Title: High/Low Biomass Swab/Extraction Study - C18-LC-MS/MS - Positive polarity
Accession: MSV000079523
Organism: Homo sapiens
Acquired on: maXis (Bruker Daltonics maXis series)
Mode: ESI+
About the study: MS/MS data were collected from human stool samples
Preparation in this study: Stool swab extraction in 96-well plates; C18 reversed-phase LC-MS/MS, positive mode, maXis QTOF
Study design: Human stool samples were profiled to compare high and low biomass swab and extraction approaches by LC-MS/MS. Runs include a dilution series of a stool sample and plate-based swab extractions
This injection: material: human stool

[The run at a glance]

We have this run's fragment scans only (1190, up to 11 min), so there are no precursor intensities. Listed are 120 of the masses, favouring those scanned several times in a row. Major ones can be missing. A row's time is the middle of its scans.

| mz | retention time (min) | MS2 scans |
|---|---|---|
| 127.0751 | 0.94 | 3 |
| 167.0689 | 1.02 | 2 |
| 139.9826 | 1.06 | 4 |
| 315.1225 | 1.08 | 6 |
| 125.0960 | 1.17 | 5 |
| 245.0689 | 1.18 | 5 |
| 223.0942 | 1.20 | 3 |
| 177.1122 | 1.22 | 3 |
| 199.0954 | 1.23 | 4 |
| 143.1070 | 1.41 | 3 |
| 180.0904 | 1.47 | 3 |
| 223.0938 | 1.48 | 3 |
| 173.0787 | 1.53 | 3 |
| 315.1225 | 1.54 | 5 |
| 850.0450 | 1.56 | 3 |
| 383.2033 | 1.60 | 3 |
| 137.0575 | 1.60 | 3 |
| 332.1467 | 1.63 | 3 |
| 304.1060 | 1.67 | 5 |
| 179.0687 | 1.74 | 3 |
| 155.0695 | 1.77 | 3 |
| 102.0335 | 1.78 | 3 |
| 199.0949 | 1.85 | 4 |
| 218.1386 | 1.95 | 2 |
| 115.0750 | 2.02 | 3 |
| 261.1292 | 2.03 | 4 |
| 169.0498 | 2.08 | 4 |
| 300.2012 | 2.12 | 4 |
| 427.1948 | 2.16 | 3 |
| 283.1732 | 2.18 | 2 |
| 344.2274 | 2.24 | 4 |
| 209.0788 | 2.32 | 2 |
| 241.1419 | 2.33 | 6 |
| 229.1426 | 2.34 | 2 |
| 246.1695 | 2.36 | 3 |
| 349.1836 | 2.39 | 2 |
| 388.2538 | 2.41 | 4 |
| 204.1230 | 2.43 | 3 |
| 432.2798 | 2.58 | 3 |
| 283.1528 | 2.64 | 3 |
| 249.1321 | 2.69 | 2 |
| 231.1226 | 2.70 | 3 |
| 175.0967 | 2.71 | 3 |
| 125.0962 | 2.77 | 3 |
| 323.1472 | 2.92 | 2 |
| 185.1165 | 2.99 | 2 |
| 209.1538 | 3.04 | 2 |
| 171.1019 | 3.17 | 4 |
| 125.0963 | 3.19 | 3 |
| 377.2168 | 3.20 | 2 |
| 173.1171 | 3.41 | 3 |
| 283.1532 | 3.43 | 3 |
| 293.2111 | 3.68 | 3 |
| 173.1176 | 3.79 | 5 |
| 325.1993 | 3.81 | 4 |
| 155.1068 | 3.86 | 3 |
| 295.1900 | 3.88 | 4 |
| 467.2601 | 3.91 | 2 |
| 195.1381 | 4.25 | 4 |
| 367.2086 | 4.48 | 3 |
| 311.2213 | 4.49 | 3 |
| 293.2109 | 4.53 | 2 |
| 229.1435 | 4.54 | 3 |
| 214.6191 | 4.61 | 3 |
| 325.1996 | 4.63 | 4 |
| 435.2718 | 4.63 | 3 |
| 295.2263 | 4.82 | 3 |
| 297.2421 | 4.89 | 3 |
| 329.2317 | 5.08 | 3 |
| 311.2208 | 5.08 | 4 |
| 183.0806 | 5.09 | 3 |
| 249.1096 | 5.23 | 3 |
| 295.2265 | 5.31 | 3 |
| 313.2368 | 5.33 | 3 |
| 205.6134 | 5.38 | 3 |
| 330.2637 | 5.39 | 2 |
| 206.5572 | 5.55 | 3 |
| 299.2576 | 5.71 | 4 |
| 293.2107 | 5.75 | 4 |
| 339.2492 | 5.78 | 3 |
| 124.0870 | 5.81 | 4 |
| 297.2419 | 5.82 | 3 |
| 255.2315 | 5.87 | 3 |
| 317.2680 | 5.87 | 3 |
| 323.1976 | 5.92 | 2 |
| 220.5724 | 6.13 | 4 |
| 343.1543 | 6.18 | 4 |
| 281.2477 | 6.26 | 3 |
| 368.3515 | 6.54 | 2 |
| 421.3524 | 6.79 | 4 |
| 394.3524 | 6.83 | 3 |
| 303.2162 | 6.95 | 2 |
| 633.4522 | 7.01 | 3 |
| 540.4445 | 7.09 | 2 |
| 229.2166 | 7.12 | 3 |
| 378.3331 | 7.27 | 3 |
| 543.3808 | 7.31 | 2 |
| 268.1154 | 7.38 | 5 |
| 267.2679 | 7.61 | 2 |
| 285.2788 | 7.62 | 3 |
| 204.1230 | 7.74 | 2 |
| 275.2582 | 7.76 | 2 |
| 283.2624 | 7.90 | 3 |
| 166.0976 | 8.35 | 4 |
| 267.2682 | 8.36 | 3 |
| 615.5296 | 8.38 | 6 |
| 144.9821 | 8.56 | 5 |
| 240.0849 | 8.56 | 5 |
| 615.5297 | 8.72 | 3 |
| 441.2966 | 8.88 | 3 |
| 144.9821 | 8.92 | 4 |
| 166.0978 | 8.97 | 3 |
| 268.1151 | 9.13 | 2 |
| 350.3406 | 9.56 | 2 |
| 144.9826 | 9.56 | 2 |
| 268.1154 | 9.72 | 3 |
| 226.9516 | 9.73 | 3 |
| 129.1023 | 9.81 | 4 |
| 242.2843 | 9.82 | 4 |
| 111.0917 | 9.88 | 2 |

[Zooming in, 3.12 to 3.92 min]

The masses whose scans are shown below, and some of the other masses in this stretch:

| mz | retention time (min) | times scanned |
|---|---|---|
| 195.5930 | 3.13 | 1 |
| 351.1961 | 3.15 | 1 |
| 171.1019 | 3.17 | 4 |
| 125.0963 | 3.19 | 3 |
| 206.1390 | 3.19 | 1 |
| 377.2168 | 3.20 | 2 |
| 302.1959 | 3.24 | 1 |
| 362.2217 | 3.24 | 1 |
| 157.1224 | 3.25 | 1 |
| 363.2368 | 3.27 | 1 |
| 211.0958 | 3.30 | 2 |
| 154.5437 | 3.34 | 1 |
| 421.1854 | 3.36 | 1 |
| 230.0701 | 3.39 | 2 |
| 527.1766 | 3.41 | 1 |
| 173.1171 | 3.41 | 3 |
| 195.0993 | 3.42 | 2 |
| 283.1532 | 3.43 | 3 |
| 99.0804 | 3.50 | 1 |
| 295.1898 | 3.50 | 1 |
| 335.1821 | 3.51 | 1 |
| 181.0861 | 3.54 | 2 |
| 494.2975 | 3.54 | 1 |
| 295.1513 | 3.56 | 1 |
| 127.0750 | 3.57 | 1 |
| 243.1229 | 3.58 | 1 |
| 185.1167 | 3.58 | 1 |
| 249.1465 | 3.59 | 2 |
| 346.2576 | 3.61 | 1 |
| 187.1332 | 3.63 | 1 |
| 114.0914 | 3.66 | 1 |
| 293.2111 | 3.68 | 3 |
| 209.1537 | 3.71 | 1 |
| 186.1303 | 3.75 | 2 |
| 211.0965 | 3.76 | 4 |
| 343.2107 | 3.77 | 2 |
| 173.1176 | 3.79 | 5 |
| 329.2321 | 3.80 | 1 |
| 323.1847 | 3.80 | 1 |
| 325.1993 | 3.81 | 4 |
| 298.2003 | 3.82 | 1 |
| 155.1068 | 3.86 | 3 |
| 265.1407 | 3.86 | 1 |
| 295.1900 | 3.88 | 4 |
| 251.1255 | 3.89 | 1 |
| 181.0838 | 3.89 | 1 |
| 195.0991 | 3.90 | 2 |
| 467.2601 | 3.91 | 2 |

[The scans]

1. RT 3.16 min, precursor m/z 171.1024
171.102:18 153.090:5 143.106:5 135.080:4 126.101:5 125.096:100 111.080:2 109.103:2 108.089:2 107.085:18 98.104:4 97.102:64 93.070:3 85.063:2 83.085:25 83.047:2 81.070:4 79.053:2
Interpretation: Composition C9H15O3+; not identified further.
Peak formulas, by exact mass:
  81.070 C6H9+
  83.085 C6H11+
  97.102 C7H13+
  107.085 C8H11+
  125.096 C8H13O+
  135.080 C9H11O+
  143.106 C8H15O2+
  153.090 C9H13O2+
  171.102 C9H15O3+ precursor

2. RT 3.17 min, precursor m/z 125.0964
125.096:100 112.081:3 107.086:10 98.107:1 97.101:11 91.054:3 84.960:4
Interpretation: Composition C8H13O+; not identified further.
Peak formulas, by exact mass:
  91.054 C7H7+
  97.101 C7H13+
  107.086 C8H11+
  125.096 C8H13O+ precursor

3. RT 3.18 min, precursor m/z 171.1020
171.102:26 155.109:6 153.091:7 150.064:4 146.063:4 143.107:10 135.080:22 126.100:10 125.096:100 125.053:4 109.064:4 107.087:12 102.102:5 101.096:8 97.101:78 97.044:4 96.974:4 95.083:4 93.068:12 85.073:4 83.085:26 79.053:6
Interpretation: Composition C9H15O3+; not identified further.
Peak formulas, by exact mass:
  79.053 C6H7+
  83.085 C6H11+
  97.101 C7H13+
  101.096 C6H13O+
  107.087 C8H11+
  125.096 C8H13O+
  135.080 C9H11O+
  143.107 C8H15O2+
  153.091 C9H13O2+
  171.102 C9H15O3+ precursor

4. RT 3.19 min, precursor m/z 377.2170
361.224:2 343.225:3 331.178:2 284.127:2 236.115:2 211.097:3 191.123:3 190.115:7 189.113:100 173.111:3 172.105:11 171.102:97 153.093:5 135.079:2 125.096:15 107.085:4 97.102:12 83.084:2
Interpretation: Composition C18H33O8+; not identified further. Likely class: Fatty Acyls.
Peak formulas, by exact mass:
  97.102 C7H13+
  125.096 C8H13O+
  171.102 C9H15O3+
  189.113 C9H17O4+

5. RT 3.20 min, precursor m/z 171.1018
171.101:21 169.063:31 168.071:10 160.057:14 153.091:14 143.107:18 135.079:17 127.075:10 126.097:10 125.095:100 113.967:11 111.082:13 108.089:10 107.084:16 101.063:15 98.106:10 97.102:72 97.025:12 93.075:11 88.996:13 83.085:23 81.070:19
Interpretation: Composition C9H15O3+; not identified further.
Structure candidates, most likely first:
  Azelaic acid, O=C(O)CCCCCCCC(=O)O as [M+H-H2O]+, p=0.06
  3-acetyl-5-propyloxolan-2-one, CCCC1CC(C(C)=O)C(=O)O1 as [M+H]+, p=0.04
  other, p=0.90
Peak formulas, by exact mass:
  81.070 C6H9+
  83.085 C6H11+
  97.102 C7H13+
  107.084 C8H11+
  125.095 C8H13O+
  127.075 C7H11O2+
  143.107 C8H15O2+
  153.091 C9H13O2+
  171.101 C9H15O3+ precursor

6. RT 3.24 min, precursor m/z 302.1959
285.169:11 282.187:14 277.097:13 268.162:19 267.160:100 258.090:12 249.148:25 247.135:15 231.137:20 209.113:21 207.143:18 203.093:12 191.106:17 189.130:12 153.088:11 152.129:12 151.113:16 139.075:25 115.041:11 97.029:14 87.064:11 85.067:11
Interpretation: Composition C15H28NO5+; not identified further.
Peak formulas, by exact mass:
  97.029 C5H5O2+
  139.075 C8H11O2+
  151.113 C10H15O+
  191.106 C12H15O2+
  203.093 C9H15O5+
  231.137 C15H19O2+
  249.148 C15H21O3+
  267.160 C15H23O4+
  285.169 C15H25O5+

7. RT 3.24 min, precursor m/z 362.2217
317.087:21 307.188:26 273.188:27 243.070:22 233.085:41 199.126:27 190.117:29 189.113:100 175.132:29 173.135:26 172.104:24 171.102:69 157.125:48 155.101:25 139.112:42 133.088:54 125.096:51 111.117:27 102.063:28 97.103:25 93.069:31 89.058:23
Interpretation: By mass alone: 111.117 C8H15+, 97.103 C7H13+.

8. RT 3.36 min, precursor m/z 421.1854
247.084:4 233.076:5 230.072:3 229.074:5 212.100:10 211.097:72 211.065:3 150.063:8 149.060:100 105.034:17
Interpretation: Composition C22H29O8+; not identified further. Likely class: Benzene and substituted derivatives.
Peak formulas, by exact mass:
  105.034 C7H5O+
  149.060 C9H9O2+
  211.097 C11H15O4+

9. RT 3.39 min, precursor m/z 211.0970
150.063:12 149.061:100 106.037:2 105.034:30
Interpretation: Composition C11H15O4+; not identified further. Likely class: Benzene and substituted derivatives. Possibly formed in the source.
Peak formulas, by exact mass:
  105.034 C7H5O+
  149.061 C9H9O2+

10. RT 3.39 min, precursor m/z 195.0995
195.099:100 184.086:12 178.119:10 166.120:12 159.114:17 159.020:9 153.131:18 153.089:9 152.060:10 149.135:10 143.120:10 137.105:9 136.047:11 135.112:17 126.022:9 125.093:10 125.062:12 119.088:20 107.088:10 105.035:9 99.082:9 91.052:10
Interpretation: Composition C9H16NaO3+; not identified further. Another ion of the same compound would help confirm this. Some main peaks are unassigned, so the spectrum may be mixed.

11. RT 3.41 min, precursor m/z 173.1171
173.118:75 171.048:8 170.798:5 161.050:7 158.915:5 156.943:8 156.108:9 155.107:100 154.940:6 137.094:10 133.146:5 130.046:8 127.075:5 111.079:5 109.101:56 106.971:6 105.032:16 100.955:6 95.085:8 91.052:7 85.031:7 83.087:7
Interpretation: Ion C9H17O3+, likely [M+H]+ of C9H16O3; structure open.
Peak formulas, by exact mass:
  83.087 C6H11+
  95.085 C7H11+
  109.101 C8H13+
  111.079 C7H11O+
  127.075 C7H11O2+
  155.107 C9H15O2+
  173.118 C9H17O3+ precursor

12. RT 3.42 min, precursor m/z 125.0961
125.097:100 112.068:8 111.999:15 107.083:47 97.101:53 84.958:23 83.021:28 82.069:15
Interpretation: Best ion formula, uncertain: C8H13O+. This scan alone may not settle the call.

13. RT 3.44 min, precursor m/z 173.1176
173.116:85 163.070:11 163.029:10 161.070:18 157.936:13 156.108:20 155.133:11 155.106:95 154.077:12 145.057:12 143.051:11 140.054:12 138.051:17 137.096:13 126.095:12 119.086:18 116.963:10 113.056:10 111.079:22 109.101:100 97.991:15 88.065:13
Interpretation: Ion C9H17O3+, likely [M+H]+ of C9H16O3; structure open.
Structure candidates for C9H16O3 [M+H]+, most likely first:
  Hexacyclonate, O=C(O)CC1(CO)CCCCC1, p=0.04
  4-(3-hydroxypentan-3-yl)oxolan-2-one, CCC(O)(CC)C1COC(=O)C1, p=0.04
  CC(O)C1OC2(C)CCCC1O2, p=0.03
  other, p=0.89
Peak formulas, by exact mass:
  109.101 C8H13+
  111.079 C7H11O+
  119.086 C9H11+
  137.096 C9H13O+
  155.106 C9H15O2+
  173.116 C9H17O3+ precursor

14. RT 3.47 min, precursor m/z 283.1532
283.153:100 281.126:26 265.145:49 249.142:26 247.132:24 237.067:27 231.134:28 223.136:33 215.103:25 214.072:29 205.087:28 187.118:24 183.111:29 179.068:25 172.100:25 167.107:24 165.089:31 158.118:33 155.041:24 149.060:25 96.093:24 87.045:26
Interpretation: Composition C15H23O5+; not identified further. This scan alone may not settle the call. Some main peaks are unassigned, so the spectrum may be mixed.

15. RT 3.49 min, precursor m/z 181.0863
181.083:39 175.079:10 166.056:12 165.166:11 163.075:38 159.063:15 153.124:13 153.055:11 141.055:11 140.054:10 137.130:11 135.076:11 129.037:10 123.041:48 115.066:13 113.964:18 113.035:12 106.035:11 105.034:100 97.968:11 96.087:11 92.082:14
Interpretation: Ion C10H13O3+, likely [M+H]+ of C10H12O3; structure open.

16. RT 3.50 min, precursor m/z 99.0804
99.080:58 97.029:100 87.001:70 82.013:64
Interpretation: Best ion formula, uncertain: C6H11O+. Possibly formed in the source.

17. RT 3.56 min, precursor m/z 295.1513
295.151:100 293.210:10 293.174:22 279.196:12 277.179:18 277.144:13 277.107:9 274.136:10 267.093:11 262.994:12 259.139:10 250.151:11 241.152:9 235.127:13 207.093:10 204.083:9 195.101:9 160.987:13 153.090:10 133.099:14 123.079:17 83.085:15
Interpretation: Best ion formula, uncertain: C14H24NaO5+. The call may need more than this one scan.

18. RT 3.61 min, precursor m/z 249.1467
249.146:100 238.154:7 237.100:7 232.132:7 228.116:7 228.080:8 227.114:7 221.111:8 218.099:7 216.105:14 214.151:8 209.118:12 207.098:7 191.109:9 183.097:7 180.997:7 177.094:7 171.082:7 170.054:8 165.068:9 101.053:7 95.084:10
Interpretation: Composition C13H22NaO3+; not identified further. Another ion of the same compound would help confirm this.

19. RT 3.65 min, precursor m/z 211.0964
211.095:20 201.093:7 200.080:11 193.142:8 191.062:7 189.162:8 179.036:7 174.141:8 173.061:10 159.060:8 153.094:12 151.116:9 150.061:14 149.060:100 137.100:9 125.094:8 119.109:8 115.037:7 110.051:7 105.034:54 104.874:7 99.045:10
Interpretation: Best ion formula, uncertain: C11H15O4+.
Structure candidates for C11H14O4 [M+H]+, most likely first:
  2-(2-Hydroxyethoxy)ethyl benzoate, O=C(OCCOCCO)c1ccccc1, p=0.29
  2-(methoxymethoxy)ethyl benzoate, COCOCCOC(=O)c1ccccc1, p=0.04
  other, p=0.67
Peak formulas, by exact mass:
  99.045 C5H7O2+
  105.034 C7H5O+
  149.060 C9H9O2+
  211.095 C11H15O4+ precursor

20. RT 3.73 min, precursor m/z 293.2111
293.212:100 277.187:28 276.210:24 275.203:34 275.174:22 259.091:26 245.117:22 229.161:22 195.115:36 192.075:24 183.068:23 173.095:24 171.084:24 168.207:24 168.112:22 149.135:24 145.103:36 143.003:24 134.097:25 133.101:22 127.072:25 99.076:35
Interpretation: Best ion formula, uncertain: C18H29O3+. This scan alone may not settle the call. Some main peaks are unassigned, so the spectrum may be mixed.

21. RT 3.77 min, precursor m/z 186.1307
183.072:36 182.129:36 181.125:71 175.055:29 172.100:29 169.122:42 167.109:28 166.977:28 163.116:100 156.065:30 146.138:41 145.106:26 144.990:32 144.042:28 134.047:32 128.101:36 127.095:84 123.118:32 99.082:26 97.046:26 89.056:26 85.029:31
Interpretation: By mass alone: 123.118 C9H15+.

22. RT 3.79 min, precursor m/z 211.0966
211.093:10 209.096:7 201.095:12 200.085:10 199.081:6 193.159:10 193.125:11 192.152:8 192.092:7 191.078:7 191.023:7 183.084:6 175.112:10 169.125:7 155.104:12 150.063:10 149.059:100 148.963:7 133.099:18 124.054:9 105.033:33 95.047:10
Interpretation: Best ion formula, uncertain: C11H15O4+.
Structure candidates for C11H14O4 [M+H]+, most likely first:
  2-(2-Hydroxyethoxy)ethyl benzoate, O=C(OCCOCCO)c1ccccc1, p=0.12
  other, p=0.88
Peak formulas, by exact mass:
  105.033 C7H5O+
  149.059 C9H9O2+

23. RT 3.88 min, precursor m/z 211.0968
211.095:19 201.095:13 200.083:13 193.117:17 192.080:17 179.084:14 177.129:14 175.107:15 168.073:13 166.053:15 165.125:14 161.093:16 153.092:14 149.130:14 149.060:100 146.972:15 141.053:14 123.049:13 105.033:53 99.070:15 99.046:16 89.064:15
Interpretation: Ion C11H15O4+, likely [M+H]+ of C11H14O4; structure open. Some main peaks are unassigned, so the spectrum may be mixed.

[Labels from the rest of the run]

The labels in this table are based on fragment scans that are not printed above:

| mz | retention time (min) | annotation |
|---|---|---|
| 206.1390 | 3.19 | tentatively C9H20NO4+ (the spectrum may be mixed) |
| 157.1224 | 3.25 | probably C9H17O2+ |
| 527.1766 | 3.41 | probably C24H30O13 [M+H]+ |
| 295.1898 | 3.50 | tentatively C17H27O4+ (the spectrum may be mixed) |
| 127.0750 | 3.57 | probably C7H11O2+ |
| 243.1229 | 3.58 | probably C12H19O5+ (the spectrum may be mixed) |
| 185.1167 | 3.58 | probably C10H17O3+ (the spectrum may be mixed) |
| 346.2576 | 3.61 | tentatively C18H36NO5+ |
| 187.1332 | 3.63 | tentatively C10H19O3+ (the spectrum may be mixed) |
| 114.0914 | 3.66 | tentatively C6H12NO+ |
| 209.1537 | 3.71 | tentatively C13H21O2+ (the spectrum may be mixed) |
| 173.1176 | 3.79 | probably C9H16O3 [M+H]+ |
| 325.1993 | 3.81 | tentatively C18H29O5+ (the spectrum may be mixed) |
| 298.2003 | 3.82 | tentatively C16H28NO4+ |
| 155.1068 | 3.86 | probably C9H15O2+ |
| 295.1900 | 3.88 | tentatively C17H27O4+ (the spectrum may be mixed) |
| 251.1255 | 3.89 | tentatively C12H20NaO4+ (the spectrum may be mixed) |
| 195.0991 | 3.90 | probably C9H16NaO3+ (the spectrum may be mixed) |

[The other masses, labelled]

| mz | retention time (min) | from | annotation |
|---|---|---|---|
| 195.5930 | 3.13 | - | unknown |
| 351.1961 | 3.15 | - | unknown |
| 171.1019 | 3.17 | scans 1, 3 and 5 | C9H15O3+ |
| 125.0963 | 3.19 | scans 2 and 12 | C8H13O+ |
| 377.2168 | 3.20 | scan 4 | C18H33O8+ |
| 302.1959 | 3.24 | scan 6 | C15H28NO5+ |
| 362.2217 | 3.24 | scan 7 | unknown |
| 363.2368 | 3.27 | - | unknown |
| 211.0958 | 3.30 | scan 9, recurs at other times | C11H15O4+ (perhaps background, or a peak's tail) |
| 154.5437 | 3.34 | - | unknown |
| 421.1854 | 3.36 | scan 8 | C22H29O8+ |
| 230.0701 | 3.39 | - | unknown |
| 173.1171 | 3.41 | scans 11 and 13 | probably C9H16O3 [M+H]+ |
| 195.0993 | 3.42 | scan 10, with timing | probably [M+Na]+ of the molecule that gives 173.1171 (C9H16O3) |
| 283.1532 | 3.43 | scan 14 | probably C15H23O5+ (the spectrum may be mixed) |
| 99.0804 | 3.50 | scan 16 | tentatively C6H11O+ |
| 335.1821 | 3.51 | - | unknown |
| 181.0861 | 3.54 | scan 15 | probably C10H12O3 [M+H]+ |
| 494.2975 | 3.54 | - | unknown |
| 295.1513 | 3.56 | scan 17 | tentatively C14H24NaO5+ |
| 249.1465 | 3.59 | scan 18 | probably C13H22NaO3+ |
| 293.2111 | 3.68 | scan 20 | tentatively C18H29O3+ (the spectrum may be mixed) |
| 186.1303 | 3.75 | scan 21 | unknown |
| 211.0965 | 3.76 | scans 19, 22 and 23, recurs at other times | probably C11H14O4 [M+H]+ (the spectrum may be mixed) (perhaps background, or a peak's tail) |
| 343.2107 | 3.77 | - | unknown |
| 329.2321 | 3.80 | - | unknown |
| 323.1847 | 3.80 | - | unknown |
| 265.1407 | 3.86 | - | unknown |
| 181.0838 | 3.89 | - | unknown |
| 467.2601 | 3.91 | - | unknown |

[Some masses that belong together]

- At 3.41 min, 2 masses probably come from one molecule, C9H16O3: 173.1171 [M+H]+ and 195.0993 [M+Na]+.